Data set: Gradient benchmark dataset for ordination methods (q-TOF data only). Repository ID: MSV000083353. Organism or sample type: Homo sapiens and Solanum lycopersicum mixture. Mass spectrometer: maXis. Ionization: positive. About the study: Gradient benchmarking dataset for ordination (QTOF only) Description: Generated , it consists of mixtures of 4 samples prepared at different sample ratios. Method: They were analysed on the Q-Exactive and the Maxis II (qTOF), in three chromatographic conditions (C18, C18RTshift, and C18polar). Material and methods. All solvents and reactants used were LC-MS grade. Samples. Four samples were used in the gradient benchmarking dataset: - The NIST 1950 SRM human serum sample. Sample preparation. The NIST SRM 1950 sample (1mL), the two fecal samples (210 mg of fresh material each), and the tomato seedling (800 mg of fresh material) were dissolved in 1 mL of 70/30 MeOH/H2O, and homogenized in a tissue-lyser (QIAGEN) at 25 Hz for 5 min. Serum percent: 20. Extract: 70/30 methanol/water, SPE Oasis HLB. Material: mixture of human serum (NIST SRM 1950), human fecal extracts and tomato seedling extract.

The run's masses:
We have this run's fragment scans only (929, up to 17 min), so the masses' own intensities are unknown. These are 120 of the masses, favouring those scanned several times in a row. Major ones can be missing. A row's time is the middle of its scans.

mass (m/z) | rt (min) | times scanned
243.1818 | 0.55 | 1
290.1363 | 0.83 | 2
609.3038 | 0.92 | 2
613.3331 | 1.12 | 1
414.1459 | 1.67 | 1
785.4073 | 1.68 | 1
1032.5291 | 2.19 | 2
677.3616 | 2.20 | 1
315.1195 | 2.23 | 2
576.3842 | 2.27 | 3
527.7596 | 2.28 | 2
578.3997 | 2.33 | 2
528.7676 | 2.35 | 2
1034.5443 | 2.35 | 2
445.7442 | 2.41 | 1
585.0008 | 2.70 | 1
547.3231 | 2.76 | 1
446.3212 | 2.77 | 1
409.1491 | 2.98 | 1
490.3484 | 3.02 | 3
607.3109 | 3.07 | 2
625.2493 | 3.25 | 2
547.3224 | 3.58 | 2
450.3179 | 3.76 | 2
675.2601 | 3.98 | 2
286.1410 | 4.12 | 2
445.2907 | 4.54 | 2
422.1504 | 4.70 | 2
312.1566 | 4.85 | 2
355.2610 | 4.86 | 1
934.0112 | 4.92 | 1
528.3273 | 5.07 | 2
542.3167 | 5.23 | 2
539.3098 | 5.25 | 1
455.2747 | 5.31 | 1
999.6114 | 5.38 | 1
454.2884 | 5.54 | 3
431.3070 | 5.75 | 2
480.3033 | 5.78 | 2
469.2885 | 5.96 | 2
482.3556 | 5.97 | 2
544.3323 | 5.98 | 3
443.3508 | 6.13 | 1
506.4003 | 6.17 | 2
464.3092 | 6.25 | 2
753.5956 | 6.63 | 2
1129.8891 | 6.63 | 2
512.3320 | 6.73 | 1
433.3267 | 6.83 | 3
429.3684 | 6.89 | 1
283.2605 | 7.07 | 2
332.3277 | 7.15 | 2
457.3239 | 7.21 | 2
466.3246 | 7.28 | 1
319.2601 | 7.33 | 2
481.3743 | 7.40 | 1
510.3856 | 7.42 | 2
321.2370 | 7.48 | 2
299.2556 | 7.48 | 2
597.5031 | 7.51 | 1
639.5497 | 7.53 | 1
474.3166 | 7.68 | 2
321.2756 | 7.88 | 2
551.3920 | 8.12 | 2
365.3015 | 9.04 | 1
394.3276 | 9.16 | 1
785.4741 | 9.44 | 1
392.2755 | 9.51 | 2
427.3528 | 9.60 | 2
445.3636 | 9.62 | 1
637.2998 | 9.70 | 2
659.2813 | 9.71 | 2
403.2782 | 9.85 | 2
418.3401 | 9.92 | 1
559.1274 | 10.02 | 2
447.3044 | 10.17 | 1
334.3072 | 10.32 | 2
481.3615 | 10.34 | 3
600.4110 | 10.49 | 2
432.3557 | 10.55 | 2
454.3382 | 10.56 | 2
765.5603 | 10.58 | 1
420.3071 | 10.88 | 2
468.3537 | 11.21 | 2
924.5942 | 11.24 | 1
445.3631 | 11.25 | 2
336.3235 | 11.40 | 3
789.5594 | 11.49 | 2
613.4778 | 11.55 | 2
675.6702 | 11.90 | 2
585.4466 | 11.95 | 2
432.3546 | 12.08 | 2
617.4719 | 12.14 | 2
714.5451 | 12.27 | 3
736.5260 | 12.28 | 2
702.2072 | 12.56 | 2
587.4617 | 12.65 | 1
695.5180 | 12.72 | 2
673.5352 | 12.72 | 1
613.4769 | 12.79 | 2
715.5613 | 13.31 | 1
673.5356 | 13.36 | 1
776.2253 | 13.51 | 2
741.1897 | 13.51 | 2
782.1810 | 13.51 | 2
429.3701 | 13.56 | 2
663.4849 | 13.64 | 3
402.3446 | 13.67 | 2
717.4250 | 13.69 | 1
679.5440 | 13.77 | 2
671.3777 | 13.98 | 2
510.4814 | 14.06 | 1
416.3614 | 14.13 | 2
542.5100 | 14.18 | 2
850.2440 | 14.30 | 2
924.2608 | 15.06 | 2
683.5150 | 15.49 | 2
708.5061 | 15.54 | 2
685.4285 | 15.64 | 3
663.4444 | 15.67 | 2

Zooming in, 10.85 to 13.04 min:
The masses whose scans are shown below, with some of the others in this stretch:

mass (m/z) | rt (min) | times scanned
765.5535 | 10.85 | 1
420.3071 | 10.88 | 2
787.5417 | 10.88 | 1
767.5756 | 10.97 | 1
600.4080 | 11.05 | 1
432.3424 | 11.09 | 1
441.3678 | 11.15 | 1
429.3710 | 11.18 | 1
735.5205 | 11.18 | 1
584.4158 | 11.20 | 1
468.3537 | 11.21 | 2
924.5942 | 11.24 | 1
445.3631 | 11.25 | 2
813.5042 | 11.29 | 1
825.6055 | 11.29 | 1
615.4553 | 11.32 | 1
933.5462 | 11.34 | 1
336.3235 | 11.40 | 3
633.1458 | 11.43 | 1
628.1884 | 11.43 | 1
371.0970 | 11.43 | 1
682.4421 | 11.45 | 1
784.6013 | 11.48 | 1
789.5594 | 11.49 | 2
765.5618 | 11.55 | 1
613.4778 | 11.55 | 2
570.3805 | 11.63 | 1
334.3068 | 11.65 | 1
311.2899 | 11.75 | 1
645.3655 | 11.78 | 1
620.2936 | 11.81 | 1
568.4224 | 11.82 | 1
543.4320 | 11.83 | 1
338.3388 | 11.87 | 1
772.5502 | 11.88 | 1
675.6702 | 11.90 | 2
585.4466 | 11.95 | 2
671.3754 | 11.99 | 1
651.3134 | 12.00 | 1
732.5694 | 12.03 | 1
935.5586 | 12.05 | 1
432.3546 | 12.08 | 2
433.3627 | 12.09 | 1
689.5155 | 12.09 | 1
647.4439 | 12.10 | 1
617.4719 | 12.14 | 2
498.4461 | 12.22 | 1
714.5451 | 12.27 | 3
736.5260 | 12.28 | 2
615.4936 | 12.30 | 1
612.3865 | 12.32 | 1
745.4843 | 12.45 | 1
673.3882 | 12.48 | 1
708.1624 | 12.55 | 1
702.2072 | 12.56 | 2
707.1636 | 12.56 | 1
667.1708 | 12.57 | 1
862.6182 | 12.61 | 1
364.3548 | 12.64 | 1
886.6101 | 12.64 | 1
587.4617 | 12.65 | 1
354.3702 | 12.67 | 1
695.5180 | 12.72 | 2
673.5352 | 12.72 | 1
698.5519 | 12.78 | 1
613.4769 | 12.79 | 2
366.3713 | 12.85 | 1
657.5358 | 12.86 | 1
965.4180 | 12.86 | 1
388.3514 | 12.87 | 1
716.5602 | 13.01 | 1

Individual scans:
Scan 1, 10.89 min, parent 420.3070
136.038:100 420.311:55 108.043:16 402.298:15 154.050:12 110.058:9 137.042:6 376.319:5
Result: [M+H]+ of C25H41NO4; probably 2-hydroxy-5-(octadecanoylamino)benzoic acid, CCCCCCCCCCCCCCCCCC(=O)Nc1ccc(O)c(C(=O)O)c1 or a near isomer. Estimated probability 0.76. Likely class: Benzene and substituted derivatives.
Assigned peaks: 108.043 C6H6NO+ | 136.038 C7H6NO2+ | 154.050 C7H8NO3+ | 376.319 C24H42NO2+ (loss of CO2) | 402.298 C25H40NO3+ (loss of H2O) | 420.311 precursor

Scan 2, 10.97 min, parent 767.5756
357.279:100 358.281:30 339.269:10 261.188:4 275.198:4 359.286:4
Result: Tentative composition C48H79O7+. The call may need more than this one scan.

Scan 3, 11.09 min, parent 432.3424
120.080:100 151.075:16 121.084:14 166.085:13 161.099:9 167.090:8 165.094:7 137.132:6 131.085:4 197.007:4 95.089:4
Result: Tentatively N-Stearoyl phenylalanine, CCCCCCCCCCCCCCCCCC(=O)NC(Cc1ccccc1)C(=O)O or a related isomer (C27H45NO3, [M+H]+). Estimated probability 0.60. Likely class: Carboxylic acids and derivatives.
Assigned peaks: 120.080 C8H10N+ | 131.085 C10H11+ | 137.132 C10H17+ | 151.075 C9H11O2+ | 166.085 C9H12NO2+

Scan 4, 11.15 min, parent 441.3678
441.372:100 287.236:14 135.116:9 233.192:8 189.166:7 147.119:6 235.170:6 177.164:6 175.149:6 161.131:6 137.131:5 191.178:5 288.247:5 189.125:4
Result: C30H49O2+; most likely C30H48O2 as [M+H]+. No structure assigned.

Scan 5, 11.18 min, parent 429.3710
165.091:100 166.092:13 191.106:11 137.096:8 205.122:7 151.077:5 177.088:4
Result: C29H49O2+; most likely C29H48O2 as [M+H]+. No structure assigned. Estimated probability 0.82. Likely class: Prenol lipids.
Possible structures for C29H48O2 [M+H]+ (probability): 19% Cc1c(C)c2c(c(C)c1O)CCC(C)(C=CCC(C)CCCC(C)CCCC(C)C)O2 | 5% Cc1c(C)c2c(c(C)c1O)CCC(C)(CCCC(C)CCCC(C)CCC1CC1C)O2 | 4% C=C(C)C(CCC(C)CCCC(C)C)CCC1(C)CCc2c(C)c(O)c(C)c(C)c2O1 | 3% CCCCCCCCCCCCCC=CCC1(C)CCc2c(C)c(O)c(C)c(C)c2O1 | 69% other
Assigned peaks: 137.096 C9H13O+ | 165.091 C10H13O2+ | 191.106 C12H15O2+ | 205.122 C13H17O2+

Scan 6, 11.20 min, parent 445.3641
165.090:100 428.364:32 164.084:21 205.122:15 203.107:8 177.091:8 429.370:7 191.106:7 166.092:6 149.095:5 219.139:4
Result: Ion formula C29H49O3+; adduct and structure open. Estimated probability 0.98. Likely class: Prenol lipids. This scan alone may not settle the call.
Assigned peaks: 149.095 C10H13O+ | 165.090 C10H13O2+ | 177.091 C11H13O2+ | 191.106 C12H15O2+ | 205.122 C13H17O2+ | 428.364 C29H48O2+•

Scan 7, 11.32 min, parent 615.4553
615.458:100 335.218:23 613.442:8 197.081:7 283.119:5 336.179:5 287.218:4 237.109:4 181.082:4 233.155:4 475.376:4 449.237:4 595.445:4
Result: Tentative composition C36H64NaO6+. This scan alone may not settle the call.

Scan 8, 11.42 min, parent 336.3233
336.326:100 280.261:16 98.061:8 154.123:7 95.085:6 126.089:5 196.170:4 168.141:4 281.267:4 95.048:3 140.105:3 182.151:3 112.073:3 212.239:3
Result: Ion formula C22H42NO+; adduct and structure open. This scan alone may not settle the call.

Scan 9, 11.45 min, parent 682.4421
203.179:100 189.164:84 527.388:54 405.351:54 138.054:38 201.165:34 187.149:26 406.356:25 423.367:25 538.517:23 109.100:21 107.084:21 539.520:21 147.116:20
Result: Tentatively 7-Epizucchini factor A, CC1(COC(=O)c2ccccc2)CCC2(C)CCC3(C)C4=C(CCC3(C)C2C1)C1(C)CCC(OC(=O)c2ccc(N)cc2)C(C)(C)C1CC4O or a related isomer (C44H59NO5, [M+H]+). Estimated probability 0.51.
Possible structures for C44H59NO5 [M+H]+ (probability): 25% 7-Epizucchini factor A, CC1(COC(=O)c2ccccc2)CCC2(C)CCC3(C)C4=C(CCC3(C)C2C1)C1(C)CCC(OC(=O)c2ccc(N)cc2)C(C)(C)C1CC4O | 75% other
Assigned peaks: 107.084 C8H11+ | 109.100 C8H13+ | 138.054 C7H8NO2+ | 147.116 C11H15+ | 189.164 C14H21+ | 203.179 C15H23+ | 405.351 C30H45+ | 527.388 C37H51O2+

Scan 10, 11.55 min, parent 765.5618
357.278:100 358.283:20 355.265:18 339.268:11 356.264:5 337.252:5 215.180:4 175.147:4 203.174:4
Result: Tentative composition C48H77O7+. This scan alone may not settle the call. Estimated probability 0.79.
Assigned peaks: 175.147 C13H19+ | 337.252 C24H33O+ | 339.268 C24H35O+ | 357.278 C24H37O2+

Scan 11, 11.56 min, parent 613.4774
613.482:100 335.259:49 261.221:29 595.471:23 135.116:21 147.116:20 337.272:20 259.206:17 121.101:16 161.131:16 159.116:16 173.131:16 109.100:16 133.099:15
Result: Ion formula C39H65O5+; adduct and structure open. Estimated probability 1.00. Likely class: Glycerolipids.
Assigned peaks: 109.100 C8H13+ | 121.101 C9H13+ | 135.116 C10H15+ | 147.116 C11H15+ | 159.116 C12H15+ | 173.131 C13H17+ | 261.221 C18H29O+ | 337.272 C21H37O3+ | 595.471 C39H63O4+ (loss of H2O) | 613.482 precursor

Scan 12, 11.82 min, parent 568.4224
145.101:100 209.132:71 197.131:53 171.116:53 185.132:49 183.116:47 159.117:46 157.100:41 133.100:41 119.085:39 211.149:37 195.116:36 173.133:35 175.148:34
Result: Low-mass fragments fit 171.116 C13H15+, 157.100 C12H13+, 145.101 C11H13+, 119.085 C9H11+. No confident formula. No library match.

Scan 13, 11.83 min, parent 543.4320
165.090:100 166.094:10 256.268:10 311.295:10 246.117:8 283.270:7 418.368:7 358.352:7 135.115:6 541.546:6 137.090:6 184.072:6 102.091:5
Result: Formula candidates: C30H59N2O6+ 0.47. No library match.

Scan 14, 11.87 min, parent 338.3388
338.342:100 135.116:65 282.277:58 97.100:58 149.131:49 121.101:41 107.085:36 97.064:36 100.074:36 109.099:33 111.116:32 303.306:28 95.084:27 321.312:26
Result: C22H44NO+; most likely C22H43NO as [M+H]+. No structure assigned.

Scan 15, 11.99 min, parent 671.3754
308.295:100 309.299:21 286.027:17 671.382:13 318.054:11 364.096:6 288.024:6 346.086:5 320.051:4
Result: Tentative composition C38H56ClN2O6+. Estimated probability 0.57.
Possible structures for C38H55ClN2O6 [M+H]+ (probability): 21% CCCCCCCCC=CCCCCCCCC(=O)NCCOCc1nc(C)c(C(=O)OC)c(-c2ccccc2Cl)c1C(=O)OCC (in silico) | 79% other
Assigned peaks: 308.295 C20H38NO+ | 671.382 precursor

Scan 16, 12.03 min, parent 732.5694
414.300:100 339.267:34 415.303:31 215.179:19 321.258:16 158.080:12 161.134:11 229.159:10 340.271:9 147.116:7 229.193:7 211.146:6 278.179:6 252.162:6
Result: C44H78NO7+; most likely C44H77NO7 as [M+H]+. No structure assigned. Estimated probability 0.86.
Possible structures for C44H77NO7 [M+H]+ (probability): 16% CCCCCCC(O)CCCCCCCCCCC(=O)OC1CCC2(C)C(CCC3C2CC(O)C2(C)C(C(C)CCC(=O)NCC(=O)O)CCC32)C1 (in silico) | 84% other
Assigned peaks: 147.116 C11H15+ | 158.080 C7H12NO3+ | 215.179 C16H23+ | 229.159 C16H21O+ | 339.267 C24H35O+ | 414.300 C26H40NO3+

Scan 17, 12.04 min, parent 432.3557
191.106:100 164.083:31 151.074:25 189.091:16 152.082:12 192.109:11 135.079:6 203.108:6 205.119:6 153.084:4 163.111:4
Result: Formula candidates: C24H51NO3P+ 0.13. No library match.

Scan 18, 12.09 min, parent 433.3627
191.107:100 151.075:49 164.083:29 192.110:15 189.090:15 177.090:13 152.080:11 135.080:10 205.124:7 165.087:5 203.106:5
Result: Tentative composition C28H49O3+. Estimated probability 0.62. Likely class: Prenol lipids.
Possible structures for C28H48O3 [M+H]+ (probability): 10% 13'-Hydroxy-gamma-tocopherol, Cc1c(O)cc2c(c1C)OC(C)(CCCC(C)CCCC(C)CCCC(C)CO)CC2 | 3% Cc1c(O)cc2c(c1C)OC(C)(CCCC(C)CCCC(C)CCCC(C)C)C(O)C2 (in silico) | 3% Cc1cc(O)c(C)c2c1OC(C)(CCCC(C)CCCC(C)CCCC(C)CO)CC2 (in silico) | 84% other
Assigned peaks: 135.080 C9H11O+ | 151.075 C9H11O2+ | 164.083 C10H12O2+• | 177.090 C11H13O2+ | 189.090 C12H13O2+ | 191.107 C12H15O2+ | 203.106 C13H15O2+

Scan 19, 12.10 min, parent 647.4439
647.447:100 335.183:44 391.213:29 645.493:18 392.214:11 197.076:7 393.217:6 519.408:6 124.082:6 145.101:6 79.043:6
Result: Tentative composition C36H64NaO8+. This scan alone may not settle the call.

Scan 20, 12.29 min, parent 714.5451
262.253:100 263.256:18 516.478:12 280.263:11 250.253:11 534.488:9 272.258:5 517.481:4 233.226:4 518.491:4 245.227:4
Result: C40H76NO9+; most likely C40H75NO9 as [M+H]+. No structure assigned. Estimated probability 0.99. Likely class: Sphingolipids.
Assigned peaks: 233.226 C17H29+ | 250.253 C17H32N+ | 262.253 C18H32N+ | 272.258 C16H34NO2+ | 280.263 C18H34NO+ | 518.491 C34H64NO2+ | 534.488 C34H64NO3+

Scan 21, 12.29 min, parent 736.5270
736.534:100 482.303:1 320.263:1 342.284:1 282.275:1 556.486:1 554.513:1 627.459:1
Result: Elutes with scan 20, and the two masses fit one molecule, C40H75NO9, as [M+H]+ there and [M+Na]+ here. So this ion is probably C40H75NNaO9+.

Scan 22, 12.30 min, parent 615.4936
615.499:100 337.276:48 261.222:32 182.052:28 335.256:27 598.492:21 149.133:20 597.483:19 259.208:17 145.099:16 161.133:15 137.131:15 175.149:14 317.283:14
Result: Tentative composition C39H67O5+.

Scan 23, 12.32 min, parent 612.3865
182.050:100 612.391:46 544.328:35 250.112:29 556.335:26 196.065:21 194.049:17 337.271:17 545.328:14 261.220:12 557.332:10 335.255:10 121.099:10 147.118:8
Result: Neutral losses: C5H8 to 544.328. No confident formula. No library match.

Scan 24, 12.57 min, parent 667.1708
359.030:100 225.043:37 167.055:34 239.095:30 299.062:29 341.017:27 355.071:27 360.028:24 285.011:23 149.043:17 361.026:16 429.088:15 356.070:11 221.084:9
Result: Reads as siloxane background ion. Estimated probability 0.95.

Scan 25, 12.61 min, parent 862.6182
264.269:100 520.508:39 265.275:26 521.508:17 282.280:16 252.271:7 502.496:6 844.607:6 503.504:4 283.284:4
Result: Ion formula C46H88NO13+; adduct and structure open.

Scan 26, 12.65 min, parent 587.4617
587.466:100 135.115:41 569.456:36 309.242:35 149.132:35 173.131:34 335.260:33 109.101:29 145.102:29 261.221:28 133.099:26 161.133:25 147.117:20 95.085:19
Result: Ion formula C37H63O5+; adduct and structure open. Estimated probability 0.98.
Assigned peaks: 95.085 C7H11+ | 109.101 C8H13+ | 145.102 C11H13+ | 149.132 C11H17+ | 161.133 C12H17+ | 173.131 C13H17+ | 261.221 C18H29O+ | 309.242 C19H33O3+ | 569.456 C37H61O4+ (loss of H2O) | 587.466 precursor

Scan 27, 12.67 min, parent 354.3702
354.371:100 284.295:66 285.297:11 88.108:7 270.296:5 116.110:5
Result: C23H48NO+; most likely C23H47NO as [M+H]+. No structure assigned. Estimated probability 0.86. Likely class: Fatty Acyls.
Possible structures for C23H47NO [M+H]+ (probability): 11% amylamine-C18:0, CCCCCCCCCCCCCCCCCC(=O)NCCCCC | 5% N-pentan-3-yloctadecanamide, CCCCCCCCCCCCCCCCCC(=O)NC(CC)CC | 4% N-(3-methylbutyl)octadecanamide, CCCCCCCCCCCCCCCCCC(=O)NCCC(C)C | 80% other
Assigned peaks: 284.295 C18H38NO+ (loss of C5H10) | 354.371 precursor

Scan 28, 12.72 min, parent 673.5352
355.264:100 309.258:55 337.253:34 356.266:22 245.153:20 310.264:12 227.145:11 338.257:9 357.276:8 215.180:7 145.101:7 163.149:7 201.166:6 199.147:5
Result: Tentative composition C42H73O6+. Another ion of the same compound would help confirm this.

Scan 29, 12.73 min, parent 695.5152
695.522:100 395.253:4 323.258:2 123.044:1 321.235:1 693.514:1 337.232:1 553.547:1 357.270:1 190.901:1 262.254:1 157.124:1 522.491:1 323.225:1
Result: Tentative composition C42H72NaO6+.

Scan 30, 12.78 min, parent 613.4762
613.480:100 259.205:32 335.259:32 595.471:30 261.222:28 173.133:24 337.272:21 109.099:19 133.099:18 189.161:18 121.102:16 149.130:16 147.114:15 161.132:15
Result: Ion formula C39H65O5+; adduct and structure open. This scan alone may not settle the call.

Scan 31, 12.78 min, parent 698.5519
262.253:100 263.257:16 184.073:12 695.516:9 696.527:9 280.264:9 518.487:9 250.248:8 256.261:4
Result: Tentatively the lipid HexCer 34:2;O2 (C40H75NO8, [M+H]+). This scan alone may not settle the call. Estimated probability 0.53.
Assigned peaks: 262.253 C18H32N+

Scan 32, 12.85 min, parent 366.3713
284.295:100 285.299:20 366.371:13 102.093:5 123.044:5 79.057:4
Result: C24H48NO+; most likely C24H47NO as [M+H]+. No structure assigned. This scan alone may not settle the call. Estimated probability 0.75.
Possible structures for C24H47NO [M+H]+ (probability): 21% N-cyclohexyloctadecanamide, CCCCCCCCCCCCCCCCCC(=O)NC1CCCCC1 | 79% other
Assigned peaks: 284.295 C18H38NO+ (loss of C6H10) | 366.371 precursor

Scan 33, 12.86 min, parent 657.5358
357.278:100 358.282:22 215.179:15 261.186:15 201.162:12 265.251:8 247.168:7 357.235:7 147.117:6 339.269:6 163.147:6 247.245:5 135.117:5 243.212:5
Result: Low-mass fragments fit 163.147 C12H19+, 147.117 C11H15+, 135.117 C10H15+. No confident formula. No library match.

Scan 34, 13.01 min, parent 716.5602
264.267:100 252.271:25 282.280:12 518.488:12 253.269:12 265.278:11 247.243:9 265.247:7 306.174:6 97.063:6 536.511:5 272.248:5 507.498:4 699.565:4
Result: Tentatively the lipid HexCer 34:1;O3 (C40H77NO9, [M+H]+). This scan alone may not settle the call. Estimated probability 0.68.
Assigned peaks: 264.267 C18H34N+

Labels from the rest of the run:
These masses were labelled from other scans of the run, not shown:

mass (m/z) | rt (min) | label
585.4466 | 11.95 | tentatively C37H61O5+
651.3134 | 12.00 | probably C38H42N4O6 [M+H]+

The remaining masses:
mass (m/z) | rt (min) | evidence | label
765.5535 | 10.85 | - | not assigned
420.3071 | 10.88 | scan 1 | likely 2-hydroxy-5-(octadecanoylamino)benzoic acid or an isomer, C25H41NO4 [M+H]+
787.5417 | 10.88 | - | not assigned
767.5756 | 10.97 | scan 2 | tentatively C48H79O7+
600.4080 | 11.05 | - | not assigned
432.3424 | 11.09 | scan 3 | tentatively N-Stearoyl phenylalanine or an isomer, C27H45NO3 [M+H]+
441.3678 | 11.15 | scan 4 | probably C30H48O2 [M+H]+
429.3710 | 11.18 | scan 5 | probably C29H48O2 [M+H]+
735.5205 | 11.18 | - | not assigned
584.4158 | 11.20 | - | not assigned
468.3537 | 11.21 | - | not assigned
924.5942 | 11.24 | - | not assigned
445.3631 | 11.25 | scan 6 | probably C29H49O3+
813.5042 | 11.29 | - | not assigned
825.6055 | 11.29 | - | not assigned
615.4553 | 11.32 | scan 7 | tentatively C36H64NaO6+
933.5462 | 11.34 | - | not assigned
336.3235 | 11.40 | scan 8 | probably C22H42NO+
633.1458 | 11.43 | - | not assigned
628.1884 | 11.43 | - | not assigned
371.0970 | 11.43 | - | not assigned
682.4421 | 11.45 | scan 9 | tentatively 7-Epizucchini factor A or an isomer, C44H59NO5 [M+H]+
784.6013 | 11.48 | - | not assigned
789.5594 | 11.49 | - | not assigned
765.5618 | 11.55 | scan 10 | tentatively C48H77O7+
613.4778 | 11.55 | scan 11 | C39H65O5+
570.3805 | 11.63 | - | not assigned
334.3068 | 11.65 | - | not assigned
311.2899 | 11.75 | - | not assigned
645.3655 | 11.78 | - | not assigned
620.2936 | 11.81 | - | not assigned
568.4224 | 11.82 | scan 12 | not assigned
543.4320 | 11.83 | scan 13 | not assigned
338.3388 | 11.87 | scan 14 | probably C22H43NO [M+H]+
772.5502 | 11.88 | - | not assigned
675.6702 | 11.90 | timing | probably [2M+H]+ of the molecule that gives 338.3388 (C22H43NO)
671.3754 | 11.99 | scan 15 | tentatively C38H56ClN2O6+
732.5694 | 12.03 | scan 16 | probably C44H77NO7 [M+H]+
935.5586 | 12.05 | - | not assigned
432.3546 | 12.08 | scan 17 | not assigned
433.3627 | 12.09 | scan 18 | tentatively C28H49O3+
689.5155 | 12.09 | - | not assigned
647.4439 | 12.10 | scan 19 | tentatively C36H64NaO8+
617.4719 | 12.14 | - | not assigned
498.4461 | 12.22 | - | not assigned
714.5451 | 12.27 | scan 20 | probably C40H75NO9 [M+H]+
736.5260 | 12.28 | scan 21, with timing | probably [M+Na]+ of the molecule that gives 714.5451 (C40H75NO9)
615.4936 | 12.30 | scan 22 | tentatively C39H67O5+
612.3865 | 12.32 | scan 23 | not assigned
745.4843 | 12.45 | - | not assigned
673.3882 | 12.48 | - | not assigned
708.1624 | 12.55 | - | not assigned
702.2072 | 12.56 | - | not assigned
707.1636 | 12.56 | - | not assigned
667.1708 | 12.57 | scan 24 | probably a siloxane background ion
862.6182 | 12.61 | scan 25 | probably C46H88NO13+
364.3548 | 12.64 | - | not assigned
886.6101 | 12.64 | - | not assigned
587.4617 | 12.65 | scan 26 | C37H63O5+
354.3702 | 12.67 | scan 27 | probably C23H47NO [M+H]+
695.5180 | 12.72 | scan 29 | tentatively C42H72NaO6+
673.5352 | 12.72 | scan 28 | tentatively C42H73O6+
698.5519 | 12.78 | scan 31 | tentatively HexCer 34:2;O2, C40H75NO8 [M+H]+
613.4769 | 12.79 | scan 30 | probably C39H65O5+
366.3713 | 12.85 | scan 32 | probably C24H47NO [M+H]+
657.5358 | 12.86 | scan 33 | not assigned
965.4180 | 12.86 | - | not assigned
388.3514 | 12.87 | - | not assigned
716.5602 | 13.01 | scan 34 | tentatively HexCer 34:1;O3, C40H77NO9 [M+H]+

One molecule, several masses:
- At 11.87 min, 2 masses probably come from one molecule, C22H43NO: 338.3388 [M+H]+ and 675.6702 [2M+H]+.
- At 12.27 min, 2 masses probably come from one molecule, C40H75NO9: 714.5451 [M+H]+ and 736.5260 [M+Na]+.